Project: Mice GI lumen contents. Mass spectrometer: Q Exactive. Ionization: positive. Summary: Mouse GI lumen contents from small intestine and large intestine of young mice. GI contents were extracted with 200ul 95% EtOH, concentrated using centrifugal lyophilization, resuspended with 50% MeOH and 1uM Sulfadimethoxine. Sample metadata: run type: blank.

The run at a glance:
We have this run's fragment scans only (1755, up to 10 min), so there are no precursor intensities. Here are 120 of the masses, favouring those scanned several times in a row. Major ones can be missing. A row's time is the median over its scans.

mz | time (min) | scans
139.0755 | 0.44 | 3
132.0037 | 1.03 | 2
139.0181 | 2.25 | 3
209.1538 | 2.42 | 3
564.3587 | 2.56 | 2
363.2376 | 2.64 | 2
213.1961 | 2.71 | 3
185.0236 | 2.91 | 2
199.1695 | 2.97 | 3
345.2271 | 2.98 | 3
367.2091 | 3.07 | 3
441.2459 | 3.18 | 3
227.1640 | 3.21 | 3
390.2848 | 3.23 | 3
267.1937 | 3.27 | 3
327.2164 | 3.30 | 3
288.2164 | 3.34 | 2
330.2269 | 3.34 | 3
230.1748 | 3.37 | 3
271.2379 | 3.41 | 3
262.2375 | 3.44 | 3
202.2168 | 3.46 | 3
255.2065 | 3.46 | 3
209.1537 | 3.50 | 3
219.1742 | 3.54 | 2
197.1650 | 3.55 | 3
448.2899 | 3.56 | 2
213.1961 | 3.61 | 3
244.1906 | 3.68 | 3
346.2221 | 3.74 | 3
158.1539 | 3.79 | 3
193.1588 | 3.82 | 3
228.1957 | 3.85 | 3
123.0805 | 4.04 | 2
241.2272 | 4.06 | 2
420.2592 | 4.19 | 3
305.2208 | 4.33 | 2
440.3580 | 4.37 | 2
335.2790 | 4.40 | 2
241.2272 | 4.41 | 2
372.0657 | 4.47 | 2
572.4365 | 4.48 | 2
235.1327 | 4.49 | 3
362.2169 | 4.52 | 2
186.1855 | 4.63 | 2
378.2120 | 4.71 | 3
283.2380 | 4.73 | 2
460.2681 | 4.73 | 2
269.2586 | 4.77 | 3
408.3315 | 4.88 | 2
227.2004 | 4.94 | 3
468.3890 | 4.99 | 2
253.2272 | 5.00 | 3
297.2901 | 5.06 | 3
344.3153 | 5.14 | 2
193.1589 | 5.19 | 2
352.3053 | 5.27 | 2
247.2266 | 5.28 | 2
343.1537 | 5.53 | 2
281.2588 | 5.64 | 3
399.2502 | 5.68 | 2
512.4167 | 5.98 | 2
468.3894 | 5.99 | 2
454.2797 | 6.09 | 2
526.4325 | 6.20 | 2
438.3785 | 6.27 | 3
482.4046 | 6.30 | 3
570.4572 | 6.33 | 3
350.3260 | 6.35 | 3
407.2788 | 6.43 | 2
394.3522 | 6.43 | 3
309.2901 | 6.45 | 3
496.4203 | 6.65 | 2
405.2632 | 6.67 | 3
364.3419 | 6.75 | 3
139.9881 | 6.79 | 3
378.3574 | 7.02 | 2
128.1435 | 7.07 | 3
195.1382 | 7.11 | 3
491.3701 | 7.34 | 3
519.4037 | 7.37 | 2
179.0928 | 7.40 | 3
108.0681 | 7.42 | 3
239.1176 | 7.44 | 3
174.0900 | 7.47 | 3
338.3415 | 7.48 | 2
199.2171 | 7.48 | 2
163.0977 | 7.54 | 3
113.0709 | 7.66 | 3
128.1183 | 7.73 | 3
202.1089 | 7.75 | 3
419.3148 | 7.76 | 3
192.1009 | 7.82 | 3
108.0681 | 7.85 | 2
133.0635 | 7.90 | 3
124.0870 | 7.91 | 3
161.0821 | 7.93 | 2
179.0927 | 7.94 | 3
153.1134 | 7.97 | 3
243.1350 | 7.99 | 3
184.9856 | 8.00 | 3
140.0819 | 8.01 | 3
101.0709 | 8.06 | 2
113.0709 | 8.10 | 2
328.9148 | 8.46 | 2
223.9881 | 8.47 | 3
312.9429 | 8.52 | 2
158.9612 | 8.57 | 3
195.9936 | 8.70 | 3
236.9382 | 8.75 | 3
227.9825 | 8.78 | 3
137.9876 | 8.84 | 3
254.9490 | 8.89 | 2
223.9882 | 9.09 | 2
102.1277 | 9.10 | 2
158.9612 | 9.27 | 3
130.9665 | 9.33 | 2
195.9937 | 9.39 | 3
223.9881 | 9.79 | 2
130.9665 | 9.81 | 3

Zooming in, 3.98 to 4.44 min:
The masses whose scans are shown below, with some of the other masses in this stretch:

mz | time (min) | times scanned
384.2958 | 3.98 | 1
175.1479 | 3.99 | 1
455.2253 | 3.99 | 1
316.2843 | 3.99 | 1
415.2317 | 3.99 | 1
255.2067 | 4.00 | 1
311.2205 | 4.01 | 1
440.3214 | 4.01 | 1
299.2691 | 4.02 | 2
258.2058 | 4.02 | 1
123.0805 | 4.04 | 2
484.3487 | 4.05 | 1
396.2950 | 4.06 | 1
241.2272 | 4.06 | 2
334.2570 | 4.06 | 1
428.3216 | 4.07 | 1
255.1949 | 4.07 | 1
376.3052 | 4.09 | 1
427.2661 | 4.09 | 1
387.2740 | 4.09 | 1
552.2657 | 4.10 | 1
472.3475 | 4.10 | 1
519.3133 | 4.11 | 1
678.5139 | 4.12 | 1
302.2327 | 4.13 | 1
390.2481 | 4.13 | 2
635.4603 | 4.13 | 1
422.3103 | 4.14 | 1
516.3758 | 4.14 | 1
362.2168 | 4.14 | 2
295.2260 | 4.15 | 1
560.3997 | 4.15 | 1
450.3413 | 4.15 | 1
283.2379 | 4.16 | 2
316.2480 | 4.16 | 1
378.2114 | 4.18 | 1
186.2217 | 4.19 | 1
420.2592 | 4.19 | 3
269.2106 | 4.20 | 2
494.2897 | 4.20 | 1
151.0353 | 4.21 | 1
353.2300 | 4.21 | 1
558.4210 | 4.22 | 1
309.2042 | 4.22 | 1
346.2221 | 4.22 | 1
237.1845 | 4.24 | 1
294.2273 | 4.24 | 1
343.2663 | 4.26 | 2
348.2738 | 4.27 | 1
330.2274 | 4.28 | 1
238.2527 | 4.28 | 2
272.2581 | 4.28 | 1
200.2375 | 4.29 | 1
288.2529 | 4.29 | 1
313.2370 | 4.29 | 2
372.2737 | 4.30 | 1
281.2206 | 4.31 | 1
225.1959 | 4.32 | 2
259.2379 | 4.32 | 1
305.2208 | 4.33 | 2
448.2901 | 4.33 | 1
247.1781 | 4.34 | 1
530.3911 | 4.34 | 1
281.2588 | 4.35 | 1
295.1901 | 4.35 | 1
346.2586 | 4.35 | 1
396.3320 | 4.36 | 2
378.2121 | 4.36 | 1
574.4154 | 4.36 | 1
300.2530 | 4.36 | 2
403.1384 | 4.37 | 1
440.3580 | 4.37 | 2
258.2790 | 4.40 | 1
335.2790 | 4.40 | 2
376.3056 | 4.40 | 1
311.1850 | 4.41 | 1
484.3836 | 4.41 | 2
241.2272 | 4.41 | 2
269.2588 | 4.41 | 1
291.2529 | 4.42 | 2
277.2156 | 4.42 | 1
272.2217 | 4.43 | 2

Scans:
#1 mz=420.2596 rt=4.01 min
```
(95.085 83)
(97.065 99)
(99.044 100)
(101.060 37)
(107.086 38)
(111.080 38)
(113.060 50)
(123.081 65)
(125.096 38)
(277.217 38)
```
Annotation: Likely formula C20H34O8 ([M+NH4]+, ion C20H38NO8+). Estimated probability 0.89.
Peak formulas, by exact mass:
95.085 = C7H11+
97.065 = C6H9O+
99.044 = C5H7O2+
101.060 = C5H9O2+
107.086 = C8H11+
111.080 = C7H11O+
113.060 = C6H9O2+
123.081 = C8H11O+
125.096 = C8H13O+
277.217 = C18H29O2+

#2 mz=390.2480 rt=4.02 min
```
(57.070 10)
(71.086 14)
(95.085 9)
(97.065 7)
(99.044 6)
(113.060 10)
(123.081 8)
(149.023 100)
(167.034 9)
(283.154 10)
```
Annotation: Best ion formula, uncertain: C19H36NO7+. The call may need more than this one scan. Estimated probability 0.53.
Peak formulas, by exact mass:
57.070 = C4H9+
71.086 = C5H11+
95.085 = C7H11+
97.065 = C6H9O+
99.044 = C5H7O2+
113.060 = C6H9O2+
123.081 = C8H11O+
149.023 = C8H5O3+
167.034 = C8H7O4+

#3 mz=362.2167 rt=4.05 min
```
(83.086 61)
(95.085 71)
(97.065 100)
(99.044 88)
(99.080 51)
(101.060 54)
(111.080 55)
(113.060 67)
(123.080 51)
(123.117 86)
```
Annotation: Likely formula C17H28O7 ([M+NH4]+, ion C17H32NO7+). This scan alone may not settle the call. Estimated probability 0.77.
Peak formulas, by exact mass:
83.086 = C6H11+
95.085 = C7H11+
97.065 = C6H9O+
99.044 = C5H7O2+
99.080 = C6H11O+
101.060 = C5H9O2+
111.080 = C7H11O+
113.060 = C6H9O2+
123.080 = C8H11O+

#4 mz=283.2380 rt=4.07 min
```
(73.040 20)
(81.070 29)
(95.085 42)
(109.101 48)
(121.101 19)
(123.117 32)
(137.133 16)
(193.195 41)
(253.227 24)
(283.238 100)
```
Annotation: Composition C16H31N2O2+; not identified further. Estimated probability 0.92.
Peak formulas, by exact mass:
73.040 = C2H5N2O+
81.070 = C6H9+
95.085 = C7H11+
109.101 = C8H13+
137.133 = C10H17+
193.195 = C14H25+ (C2H6N2O2 lost)
253.227 = C15H29N2O+ (CH2O lost)
283.238 = precursor

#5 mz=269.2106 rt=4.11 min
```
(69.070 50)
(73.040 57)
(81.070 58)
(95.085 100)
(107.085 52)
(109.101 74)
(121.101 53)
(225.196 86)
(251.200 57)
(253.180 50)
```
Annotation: Likely formula C16H28O3 ([M+H]+, ion C16H29O3+). Estimated probability 0.84.
Structure candidates for C16H28O3 [M+H]+, most likely first:
COC(C)(C)CCCC(C)CC=CC(C)=CC(=O)O, p=19%
not listed, p=81%
Peak formulas, by exact mass:
69.070 = C5H9+
81.070 = C6H9+
95.085 = C7H11+
107.085 = C8H11+
109.101 = C8H13+
251.200 = C16H27O2+ (H2O lost)
253.180 = C15H25O3+ (CH4 lost)

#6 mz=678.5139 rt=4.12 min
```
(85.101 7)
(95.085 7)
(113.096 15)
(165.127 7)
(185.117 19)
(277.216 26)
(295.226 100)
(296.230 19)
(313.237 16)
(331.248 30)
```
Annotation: Small ions: 165.127 C11H17O+, 113.096 C7H13O+, 95.085 C7H11+, 85.101 C6H13+.

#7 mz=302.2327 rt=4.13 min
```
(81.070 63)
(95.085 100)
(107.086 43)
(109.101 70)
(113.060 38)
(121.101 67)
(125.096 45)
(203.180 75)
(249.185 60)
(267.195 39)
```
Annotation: Likely formula C16H28O4 ([M+NH4]+, ion C16H32NO4+). Estimated probability 0.96.
Peak formulas, by exact mass:
81.070 = C6H9+
95.085 = C7H11+
107.086 = C8H11+
109.101 = C8H13+
113.060 = C6H9O2+
125.096 = C8H13O+
203.180 = C15H23+
249.185 = C16H25O2+ (2 H2O + NH3 lost)
267.195 = C16H27O3+ (H2O + NH3 lost)

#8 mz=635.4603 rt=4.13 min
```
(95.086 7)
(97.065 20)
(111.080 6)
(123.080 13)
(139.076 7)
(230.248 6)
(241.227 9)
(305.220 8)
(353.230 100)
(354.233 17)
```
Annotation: Small ions: 139.076 C8H11O2+, 123.080 C8H11O+, 111.080 C7H11O+, 97.065 C6H9O+, 95.086 C7H11+.

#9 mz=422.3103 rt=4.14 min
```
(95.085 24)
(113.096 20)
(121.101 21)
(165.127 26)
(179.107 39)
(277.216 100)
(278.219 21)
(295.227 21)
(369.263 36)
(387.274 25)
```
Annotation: Candidate ion formulas, none certain: C21H44NO7+, score 0.70. If right, neutral C21H40O7, [M+NH4]+. Assuming C21H44NO7+: assigned product ions: 387.274 C21H39O6+, 369.263 C21H37O5+, 295.227 C18H31O3+, 277.216 C18H29O2+, 179.107 C11H15O2+, 165.127 C11H17O+, 113.096 C7H13O+, 95.085 C7H11+. Losses from the precursor: H2O + NH3 to 387.274.

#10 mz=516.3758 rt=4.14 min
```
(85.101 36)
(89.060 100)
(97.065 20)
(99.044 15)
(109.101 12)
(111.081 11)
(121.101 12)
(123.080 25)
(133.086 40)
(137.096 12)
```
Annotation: Best ion formula, uncertain: C24H54NO10+. Estimated probability 0.79.
Structure candidates for C24H50O10 [M+NH4]+, most likely first:
CCCCCCOCCOCCOCCOCCOCCOCCOCCOCCOCCO, p=23%
CCC(C)CCOCCOCCOCCOCCOCCOCCOCCOCCOCCO (in silico), p=3%
not listed, p=74%
Peak formulas, by exact mass:
85.101 = C6H13+
89.060 = C4H9O2+
97.065 = C6H9O+
99.044 = C5H7O2+
109.101 = C8H13+
111.081 = C7H11O+
123.080 = C8H11O+
133.086 = C6H13O3+
137.096 = C9H13O+

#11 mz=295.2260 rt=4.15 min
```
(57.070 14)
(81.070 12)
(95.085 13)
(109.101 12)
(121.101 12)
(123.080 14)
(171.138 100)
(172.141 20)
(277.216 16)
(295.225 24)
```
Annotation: Composition C18H31O3+; not identified further. Estimated probability 1.00.
Peak formulas, by exact mass:
57.070 = C4H9+
81.070 = C6H9+
95.085 = C7H11+
109.101 = C8H13+
123.080 = C8H11O+
171.138 = C10H19O2+
277.216 = C18H29O2+ (H2O lost)
295.225 = precursor

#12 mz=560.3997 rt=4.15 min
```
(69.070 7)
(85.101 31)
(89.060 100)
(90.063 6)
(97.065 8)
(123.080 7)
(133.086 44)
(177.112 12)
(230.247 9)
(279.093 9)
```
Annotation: Likely formula C26H54O11 ([M+NH4]+, ion C26H58NO11+). Estimated probability 0.94. Likely class: Organooxygen compounds.
Structure candidates for C26H54O11 [M+NH4]+, most likely first:
CCCCCCOCCOCCOCCOCCOCCOCCOCCOCCOCCOCCO, p=52%
CCC(C)CCOCCOCCOCCOCCOCCOCCOCCOCCOCCOCCO (in silico), p=3%
not listed, p=45%
Peak formulas, by exact mass:
69.070 = C5H9+
85.101 = C6H13+
89.060 = C4H9O2+
97.065 = C6H9O+
123.080 = C8H11O+
133.086 = C6H13O3+
177.112 = C8H17O4+
230.247 = C14H32NO+

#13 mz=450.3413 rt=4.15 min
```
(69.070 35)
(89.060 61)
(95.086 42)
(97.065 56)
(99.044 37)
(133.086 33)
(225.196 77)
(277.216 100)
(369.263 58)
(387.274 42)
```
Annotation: Small ions: 133.086 C6H13O3+, 99.044 C5H7O2+, 97.065 C6H9O+, 95.086 C7H11+, 89.060 C4H9O2+, 69.070 C5H9+. Possible markers: 133.086 (polyethylene glycol unit), 89.060 (polyethylene glycol unit).

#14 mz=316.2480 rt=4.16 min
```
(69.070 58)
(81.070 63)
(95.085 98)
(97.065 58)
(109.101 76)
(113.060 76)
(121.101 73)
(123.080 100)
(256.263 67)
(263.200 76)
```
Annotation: Best ion formula, uncertain: C17H34NO4+. Estimated probability 0.89.
Peak formulas, by exact mass:
69.070 = C5H9+
81.070 = C6H9+
95.085 = C7H11+
97.065 = C6H9O+
109.101 = C8H13+
113.060 = C6H9O2+
123.080 = C8H11O+
263.200 = C17H27O2+ (2 H2O + NH3 lost)

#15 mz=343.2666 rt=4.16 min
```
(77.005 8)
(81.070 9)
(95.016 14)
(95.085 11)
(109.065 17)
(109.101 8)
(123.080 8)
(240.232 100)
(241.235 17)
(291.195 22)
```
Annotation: Small ions: 123.080 C8H11O+, 109.101 C8H13+, 109.065 C7H9O+, 95.085 C7H11+, 81.070 C6H9+.

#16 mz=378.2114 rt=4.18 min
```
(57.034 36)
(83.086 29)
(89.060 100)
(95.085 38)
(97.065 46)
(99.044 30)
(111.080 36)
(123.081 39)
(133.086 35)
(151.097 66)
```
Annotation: Likely formula C17H28O8 ([M+NH4]+, ion C17H32NO8+). Estimated probability 0.77.
Structure candidates for C17H28O8 [M+NH4]+, most likely first:
C(OCC(COCC1CO1)(COCC1CO1)COCC1CO1)C1CO1, p=37%
not listed, p=63%
Peak formulas, by exact mass:
57.034 = C3H5O+
83.086 = C6H11+
89.060 = C4H9O2+
95.085 = C7H11+
97.065 = C6H9O+
99.044 = C5H7O2+
111.080 = C7H11O+
123.081 = C8H11O+
133.086 = C6H13O3+
151.097 = C6H15O4+

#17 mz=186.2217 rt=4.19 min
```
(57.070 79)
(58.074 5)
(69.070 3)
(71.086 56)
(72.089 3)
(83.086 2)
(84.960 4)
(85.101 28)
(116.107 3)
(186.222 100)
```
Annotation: Composition C12H28N+; not identified further. Estimated probability 1.00. Likely class: Organonitrogen compounds.
Peak formulas, by exact mass:
57.070 = C4H9+
69.070 = C5H9+
71.086 = C5H11+
85.101 = C6H13+
186.222 = precursor

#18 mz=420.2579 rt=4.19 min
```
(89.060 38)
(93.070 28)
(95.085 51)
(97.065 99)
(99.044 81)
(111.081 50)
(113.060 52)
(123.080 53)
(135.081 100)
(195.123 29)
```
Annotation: Likely formula C20H34O8 ([M+NH4]+, ion C20H38NO8+). Estimated probability 0.89.
Peak formulas, by exact mass:
89.060 = C4H9O2+
93.070 = C7H9+
95.085 = C7H11+
97.065 = C6H9O+
99.044 = C5H7O2+
111.081 = C7H11O+
113.060 = C6H9O2+
123.080 = C8H11O+
135.081 = C9H11O+
195.123 = C8H19O5+

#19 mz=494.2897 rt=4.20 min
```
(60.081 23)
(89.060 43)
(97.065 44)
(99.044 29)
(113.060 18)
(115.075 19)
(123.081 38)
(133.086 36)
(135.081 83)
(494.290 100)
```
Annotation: Small ions: 135.081 C9H11O+, 133.086 C6H13O3+, 123.081 C8H11O+, 115.075 C6H11O2+, 113.060 C6H9O2+, 99.044 C5H7O2+, 97.065 C6H9O+, 89.060 C4H9O2+, 60.081 C3H10N+. Possible markers: 133.086 (polyethylene glycol unit), 89.060 (polyethylene glycol unit).

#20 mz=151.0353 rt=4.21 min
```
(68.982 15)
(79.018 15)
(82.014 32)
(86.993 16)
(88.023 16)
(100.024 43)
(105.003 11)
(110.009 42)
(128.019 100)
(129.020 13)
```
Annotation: Probably not a sample metabolite as such: magnesium adduct ion, MgC5H7N2O2+. Estimated probability 0.79.

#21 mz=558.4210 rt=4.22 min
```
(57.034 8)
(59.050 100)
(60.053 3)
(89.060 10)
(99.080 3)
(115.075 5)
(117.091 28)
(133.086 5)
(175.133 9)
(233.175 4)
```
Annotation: Best structure, with high confidence: PPG (9), CC(O)COC(C)COC(C)COC(C)COC(C)COC(C)COC(C)COC(C)COC(C)CO (C27H56O10, [M+NH4]+). Estimated probability 0.95. Likely class: Organooxygen compounds.
Structure candidates for C27H56O10 [M+NH4]+, most likely first:
PPG (9), CC(O)COC(C)COC(C)COC(C)COC(C)COC(C)COC(C)COC(C)COC(C)CO, p=95%
not listed, p=5%
Peak formulas, by exact mass:
57.034 = C3H5O+
59.050 = C3H7O+
89.060 = C4H9O2+ (*COC(C)CO)
115.075 = C6H11O2+
117.091 = C6H13O2+
133.086 = C6H13O3+
175.133 = C9H19O3+
233.175 = C12H25O4+

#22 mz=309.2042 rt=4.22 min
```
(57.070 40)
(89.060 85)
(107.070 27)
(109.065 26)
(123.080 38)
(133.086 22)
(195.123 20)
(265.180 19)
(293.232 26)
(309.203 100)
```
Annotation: Small ions: 133.086 C6H13O3+, 123.080 C8H11O+, 109.065 C7H9O+, 107.070 C4H11O3+, 89.060 C4H9O2+, 57.070 C4H9+. Possible markers: 133.086 (polyethylene glycol unit), 89.060 (polyethylene glycol unit).

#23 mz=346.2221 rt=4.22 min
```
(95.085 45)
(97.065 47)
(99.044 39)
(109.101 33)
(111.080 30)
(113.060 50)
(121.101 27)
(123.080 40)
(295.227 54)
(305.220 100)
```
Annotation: Small ions: 123.080 C8H11O+, 113.060 C6H9O2+, 111.080 C7H11O+, 109.101 C8H13+, 99.044 C5H7O2+, 97.065 C6H9O+, 95.085 C7H11+.

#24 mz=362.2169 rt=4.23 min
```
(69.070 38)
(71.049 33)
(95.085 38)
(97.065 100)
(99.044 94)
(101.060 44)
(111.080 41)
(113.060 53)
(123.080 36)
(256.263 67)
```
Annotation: Likely formula C17H28O7 ([M+NH4]+, ion C17H32NO7+). Estimated probability 0.83.
Peak formulas, by exact mass:
69.070 = C5H9+
71.049 = C4H7O+
95.085 = C7H11+
97.065 = C6H9O+
99.044 = C5H7O2+
101.060 = C5H9O2+
111.080 = C7H11O+
113.060 = C6H9O2+
123.080 = C8H11O+

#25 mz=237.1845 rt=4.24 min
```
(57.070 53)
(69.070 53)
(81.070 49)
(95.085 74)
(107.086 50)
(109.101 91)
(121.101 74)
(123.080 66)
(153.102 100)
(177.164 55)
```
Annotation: Losses from the precursor: C2H4O2 to 177.164. Small ions: 123.080 C8H11O+, 109.101 C8H13+, 107.086 C8H11+, 95.085 C7H11+, 81.070 C6H9+, 69.070 C5H9+, 57.070 C4H9+.

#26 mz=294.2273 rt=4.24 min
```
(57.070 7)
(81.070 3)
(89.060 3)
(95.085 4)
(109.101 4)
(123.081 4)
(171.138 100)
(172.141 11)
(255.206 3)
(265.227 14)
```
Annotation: Candidate ion formulas, none certain: C14H32NO5+, score 0.08. Small ions: 57.070 C4H9+.

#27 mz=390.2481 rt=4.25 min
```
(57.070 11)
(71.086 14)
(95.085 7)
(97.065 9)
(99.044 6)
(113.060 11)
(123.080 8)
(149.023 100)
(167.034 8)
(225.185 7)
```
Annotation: Best ion formula, uncertain: C19H36NO7+. The call may need more than this one scan. Estimated probability 0.64.
Peak formulas, by exact mass:
57.070 = C4H9+
71.086 = C5H11+
95.085 = C7H11+
97.065 = C6H9O+
99.044 = C5H7O2+
113.060 = C6H9O2+
123.080 = C8H11O+
149.023 = C8H5O3+
167.034 = C8H7O4+
225.185 = C14H25O2+

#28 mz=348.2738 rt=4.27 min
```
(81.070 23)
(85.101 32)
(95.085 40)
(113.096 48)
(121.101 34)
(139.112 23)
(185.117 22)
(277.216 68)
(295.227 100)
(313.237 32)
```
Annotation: Tentatively the lipid FA 18:1;O3 (C18H34O5, [M+NH4]+). Estimated probability 0.56.
Peak formulas, by exact mass:
81.070 = C6H9+
85.101 = C6H13+
95.085 = C7H11+
113.096 = C7H13O+
139.112 = C9H15O+
185.117 = C10H17O3+
277.216 = C18H29O2+
295.227 = C18H31O3+ (2 H2O + NH3 lost)
313.237 = C18H33O4+ (H2O + NH3 lost)

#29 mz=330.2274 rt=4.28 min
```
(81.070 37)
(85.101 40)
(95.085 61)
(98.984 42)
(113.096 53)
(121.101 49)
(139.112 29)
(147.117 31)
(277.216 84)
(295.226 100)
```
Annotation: Small ions: 139.112 C9H15O+, 113.096 C7H13O+, 95.085 C7H11+, 85.101 C6H13+, 81.070 C6H9+.

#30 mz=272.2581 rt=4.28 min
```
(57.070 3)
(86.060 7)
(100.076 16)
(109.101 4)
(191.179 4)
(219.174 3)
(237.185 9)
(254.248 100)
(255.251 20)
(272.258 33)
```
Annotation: Likely formula C16H33NO2 ([M+H]+, ion C16H34NO2+). Estimated probability 0.79.
Structure candidates for C16H33NO2 [M+H]+, most likely first:
CCCCCCCCCCCCN1CCOC(O)C1 (in silico), p=11%
not listed, p=89%
Peak formulas, by exact mass:
86.060 = C4H8NO+
100.076 = C5H10NO+
109.101 = C8H13+
254.248 = C16H32NO+ (H2O lost)
272.258 = precursor

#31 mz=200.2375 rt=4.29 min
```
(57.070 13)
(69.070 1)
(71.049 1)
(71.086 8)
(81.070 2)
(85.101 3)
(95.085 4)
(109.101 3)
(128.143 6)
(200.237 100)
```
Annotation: Candidate ion formulas, none certain: C13H30N+, score 0.65. If right, neutral C13H29N, [M+H]+. Assuming C13H30N+: fragment formulas: 128.143 C8H18N+, 85.101 C6H13+, 71.086 C5H11+, 69.070 C5H9+, 57.070 C4H9+.

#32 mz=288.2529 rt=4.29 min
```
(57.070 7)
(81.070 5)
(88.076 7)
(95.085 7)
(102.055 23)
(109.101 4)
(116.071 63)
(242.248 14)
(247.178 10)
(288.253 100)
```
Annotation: Likely formula C16H33NO3 ([M+H]+, ion C16H34NO3+). Estimated probability 0.75.
Structure candidates for C16H33NO3 [M+H]+, most likely first:
2-(dodecylamino)-3-hydroxybutanoic acid, CCCCCCCCCCCCNC(C(=O)O)C(C)O, p=26%
CCCCCCCCCCCCCNC(CO)C(=O)O, p=4%
not listed, p=70%
Peak formulas, by exact mass:
57.070 = C4H9+
81.070 = C6H9+
88.076 = C4H10NO+
95.085 = C7H11+
102.055 = C4H8NO2+
109.101 = C8H13+
116.071 = C5H10NO2+
242.248 = C15H32NO+ (CH2O2 lost)
288.253 = precursor

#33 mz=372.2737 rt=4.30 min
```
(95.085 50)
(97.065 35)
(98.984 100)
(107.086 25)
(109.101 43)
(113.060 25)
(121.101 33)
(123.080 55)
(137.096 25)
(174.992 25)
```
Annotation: Likely formula C20H34O5 ([M+NH4]+, ion C20H38NO5+). Estimated probability 0.91.
Peak formulas, by exact mass:
95.085 = C7H11+
97.065 = C6H9O+
107.086 = C8H11+
109.101 = C8H13+
113.060 = C6H9O2+
123.080 = C8H11O+
137.096 = C9H13O+

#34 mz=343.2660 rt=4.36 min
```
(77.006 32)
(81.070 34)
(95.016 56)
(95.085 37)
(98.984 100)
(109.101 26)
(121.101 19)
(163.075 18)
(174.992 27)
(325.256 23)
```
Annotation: Losses from the precursor: H2O to 325.256. Small ions: 109.101 C8H13+, 95.085 C7H11+, 81.070 C6H9+.

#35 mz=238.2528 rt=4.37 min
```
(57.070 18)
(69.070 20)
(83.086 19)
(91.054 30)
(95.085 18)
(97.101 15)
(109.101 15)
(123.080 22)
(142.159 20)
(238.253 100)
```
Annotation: Composition C16H32N+; not identified further. May be an in-source fragment. Estimated probability 0.92.
Peak formulas, by exact mass:
57.070 = C4H9+
69.070 = C5H9+
83.086 = C6H11+
95.085 = C7H11+
97.101 = C7H13+
109.101 = C8H13+
142.159 = C9H20N+ (C7H12 lost)
238.253 = precursor

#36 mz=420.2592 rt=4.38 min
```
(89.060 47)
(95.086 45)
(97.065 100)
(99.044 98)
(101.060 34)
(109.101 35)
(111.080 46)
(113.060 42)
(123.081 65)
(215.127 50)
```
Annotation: Likely formula C20H34O8 ([M+NH4]+, ion C20H38NO8+). Estimated probability 0.90.
Peak formulas, by exact mass:
89.060 = C4H9O2+
95.086 = C7H11+
97.065 = C6H9O+
99.044 = C5H7O2+
101.060 = C5H9O2+
109.101 = C8H13+
111.080 = C7H11O+
113.060 = C6H9O2+
123.081 = C8H11O+
215.127 = C11H19O4+

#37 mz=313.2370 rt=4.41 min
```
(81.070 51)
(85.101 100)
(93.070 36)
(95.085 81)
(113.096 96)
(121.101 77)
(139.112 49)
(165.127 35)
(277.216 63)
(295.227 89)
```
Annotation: Appears at about the same time as scan 28, and together they fit one molecule, C18H34O5, as [M+NH4]+ there and [M+H-H2O]+ here. That would make the ion C18H33O4+.
Peak formulas, by exact mass:
81.070 = C6H9+
85.101 = C6H13+
93.070 = C7H9+
95.085 = C7H11+
113.096 = C7H13O+
139.112 = C9H15O+
165.127 = C11H17O+
277.216 = C18H29O2+ (2 H2O lost)
295.227 = C18H31O3+ (H2O lost)

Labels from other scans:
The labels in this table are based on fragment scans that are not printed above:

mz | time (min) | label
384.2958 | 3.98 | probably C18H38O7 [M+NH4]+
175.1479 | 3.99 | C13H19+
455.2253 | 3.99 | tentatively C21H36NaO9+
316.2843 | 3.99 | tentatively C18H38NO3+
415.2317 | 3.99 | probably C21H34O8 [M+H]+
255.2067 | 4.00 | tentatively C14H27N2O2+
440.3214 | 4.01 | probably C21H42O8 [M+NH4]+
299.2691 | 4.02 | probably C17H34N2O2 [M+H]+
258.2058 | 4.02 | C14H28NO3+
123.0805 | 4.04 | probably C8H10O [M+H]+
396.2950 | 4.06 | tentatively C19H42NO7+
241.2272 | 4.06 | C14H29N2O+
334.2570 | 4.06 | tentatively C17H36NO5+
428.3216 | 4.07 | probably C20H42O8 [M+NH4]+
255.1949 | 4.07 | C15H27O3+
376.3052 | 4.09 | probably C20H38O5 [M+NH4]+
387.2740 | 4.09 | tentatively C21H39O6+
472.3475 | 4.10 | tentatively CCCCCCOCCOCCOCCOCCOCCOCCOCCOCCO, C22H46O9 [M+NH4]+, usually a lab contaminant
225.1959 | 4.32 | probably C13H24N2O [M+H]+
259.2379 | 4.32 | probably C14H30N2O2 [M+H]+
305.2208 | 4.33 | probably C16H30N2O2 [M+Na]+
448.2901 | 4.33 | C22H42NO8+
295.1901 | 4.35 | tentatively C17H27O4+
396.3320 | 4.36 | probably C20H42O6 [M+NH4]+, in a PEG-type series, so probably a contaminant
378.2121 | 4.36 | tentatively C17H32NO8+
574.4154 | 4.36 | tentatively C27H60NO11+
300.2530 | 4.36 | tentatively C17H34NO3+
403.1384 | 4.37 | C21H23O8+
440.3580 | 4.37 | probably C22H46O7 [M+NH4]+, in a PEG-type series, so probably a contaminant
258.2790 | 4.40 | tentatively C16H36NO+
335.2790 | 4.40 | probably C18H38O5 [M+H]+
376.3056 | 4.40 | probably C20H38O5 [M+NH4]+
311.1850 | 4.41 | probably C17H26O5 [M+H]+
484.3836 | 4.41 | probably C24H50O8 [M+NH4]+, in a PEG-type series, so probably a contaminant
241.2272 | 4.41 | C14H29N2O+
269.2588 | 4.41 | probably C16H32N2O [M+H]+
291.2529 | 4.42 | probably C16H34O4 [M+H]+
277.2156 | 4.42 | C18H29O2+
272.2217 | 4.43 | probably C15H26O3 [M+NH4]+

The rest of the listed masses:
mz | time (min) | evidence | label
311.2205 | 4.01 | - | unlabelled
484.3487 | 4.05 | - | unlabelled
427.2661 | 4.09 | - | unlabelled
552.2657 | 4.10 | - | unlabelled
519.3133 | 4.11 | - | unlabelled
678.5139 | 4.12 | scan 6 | unlabelled
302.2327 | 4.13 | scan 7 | probably C16H28O4 [M+NH4]+
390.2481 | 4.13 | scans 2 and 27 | tentatively C19H36NO7+
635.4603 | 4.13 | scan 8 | unlabelled
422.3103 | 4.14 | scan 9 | unlabelled
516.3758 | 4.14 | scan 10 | tentatively C24H54NO10+
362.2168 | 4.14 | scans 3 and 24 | probably C17H28O7 [M+NH4]+
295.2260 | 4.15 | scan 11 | C18H31O3+
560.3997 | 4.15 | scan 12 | probably C26H54O11 [M+NH4]+
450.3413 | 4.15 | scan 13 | unlabelled
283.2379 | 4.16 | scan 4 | C16H31N2O2+
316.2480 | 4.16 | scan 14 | tentatively C17H34NO4+
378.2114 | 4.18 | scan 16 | probably C17H28O8 [M+NH4]+
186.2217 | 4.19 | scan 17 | C12H28N+
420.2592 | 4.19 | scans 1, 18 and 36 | probably C20H34O8 [M+NH4]+
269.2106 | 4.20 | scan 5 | probably C16H28O3 [M+H]+
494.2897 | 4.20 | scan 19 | unlabelled
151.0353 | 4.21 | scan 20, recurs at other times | probably a magnesium adduct ion (perhaps background, or a peak's tail)
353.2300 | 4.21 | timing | probably [M+Na]+ of the molecule that gives 348.2738 (tentatively FA 18:1;O3)
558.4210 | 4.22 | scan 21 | PPG (9), C27H56O10 [M+NH4]+, usually a lab contaminant
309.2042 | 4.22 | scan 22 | unlabelled
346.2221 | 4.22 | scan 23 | unlabelled
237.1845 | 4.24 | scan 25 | unlabelled
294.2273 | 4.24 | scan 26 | unlabelled
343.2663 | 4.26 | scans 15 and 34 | unlabelled
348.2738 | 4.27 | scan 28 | tentatively FA 18:1;O3, C18H34O5 [M+NH4]+
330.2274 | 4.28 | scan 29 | unlabelled
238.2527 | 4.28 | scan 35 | probably C16H32N+
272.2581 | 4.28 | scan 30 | probably C16H33NO2 [M+H]+
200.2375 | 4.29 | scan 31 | unlabelled
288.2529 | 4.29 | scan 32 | probably C16H33NO3 [M+H]+
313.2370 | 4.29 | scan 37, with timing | probably [M+H-H2O]+ of the molecule that gives 348.2738 (tentatively FA 18:1;O3)
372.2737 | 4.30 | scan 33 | probably C20H34O5 [M+NH4]+
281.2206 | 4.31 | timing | probably [M+Na]+ of the molecule that gives 259.2379 (C14H30N2O2)
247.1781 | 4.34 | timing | probably [M+Na]+ of the molecule that gives 225.1959 (C13H24N2O)
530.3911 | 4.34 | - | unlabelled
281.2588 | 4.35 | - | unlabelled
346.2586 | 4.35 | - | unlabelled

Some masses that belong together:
- At 4.27 min, 3 masses probably come from one molecule, tentatively FA 18:1;O3 (C18H34O5): 348.2738 [M+NH4]+, 353.2300 [M+Na]+ and 313.2370 [M+H-H2O]+.
- At 4.32 min, 2 masses probably come from one molecule, C13H24N2O: 225.1959 [M+H]+ and 247.1781 [M+Na]+.
- At 4.32 min, 2 masses probably come from one molecule, C14H30N2O2: 259.2379 [M+H]+ and 281.2206 [M+Na]+.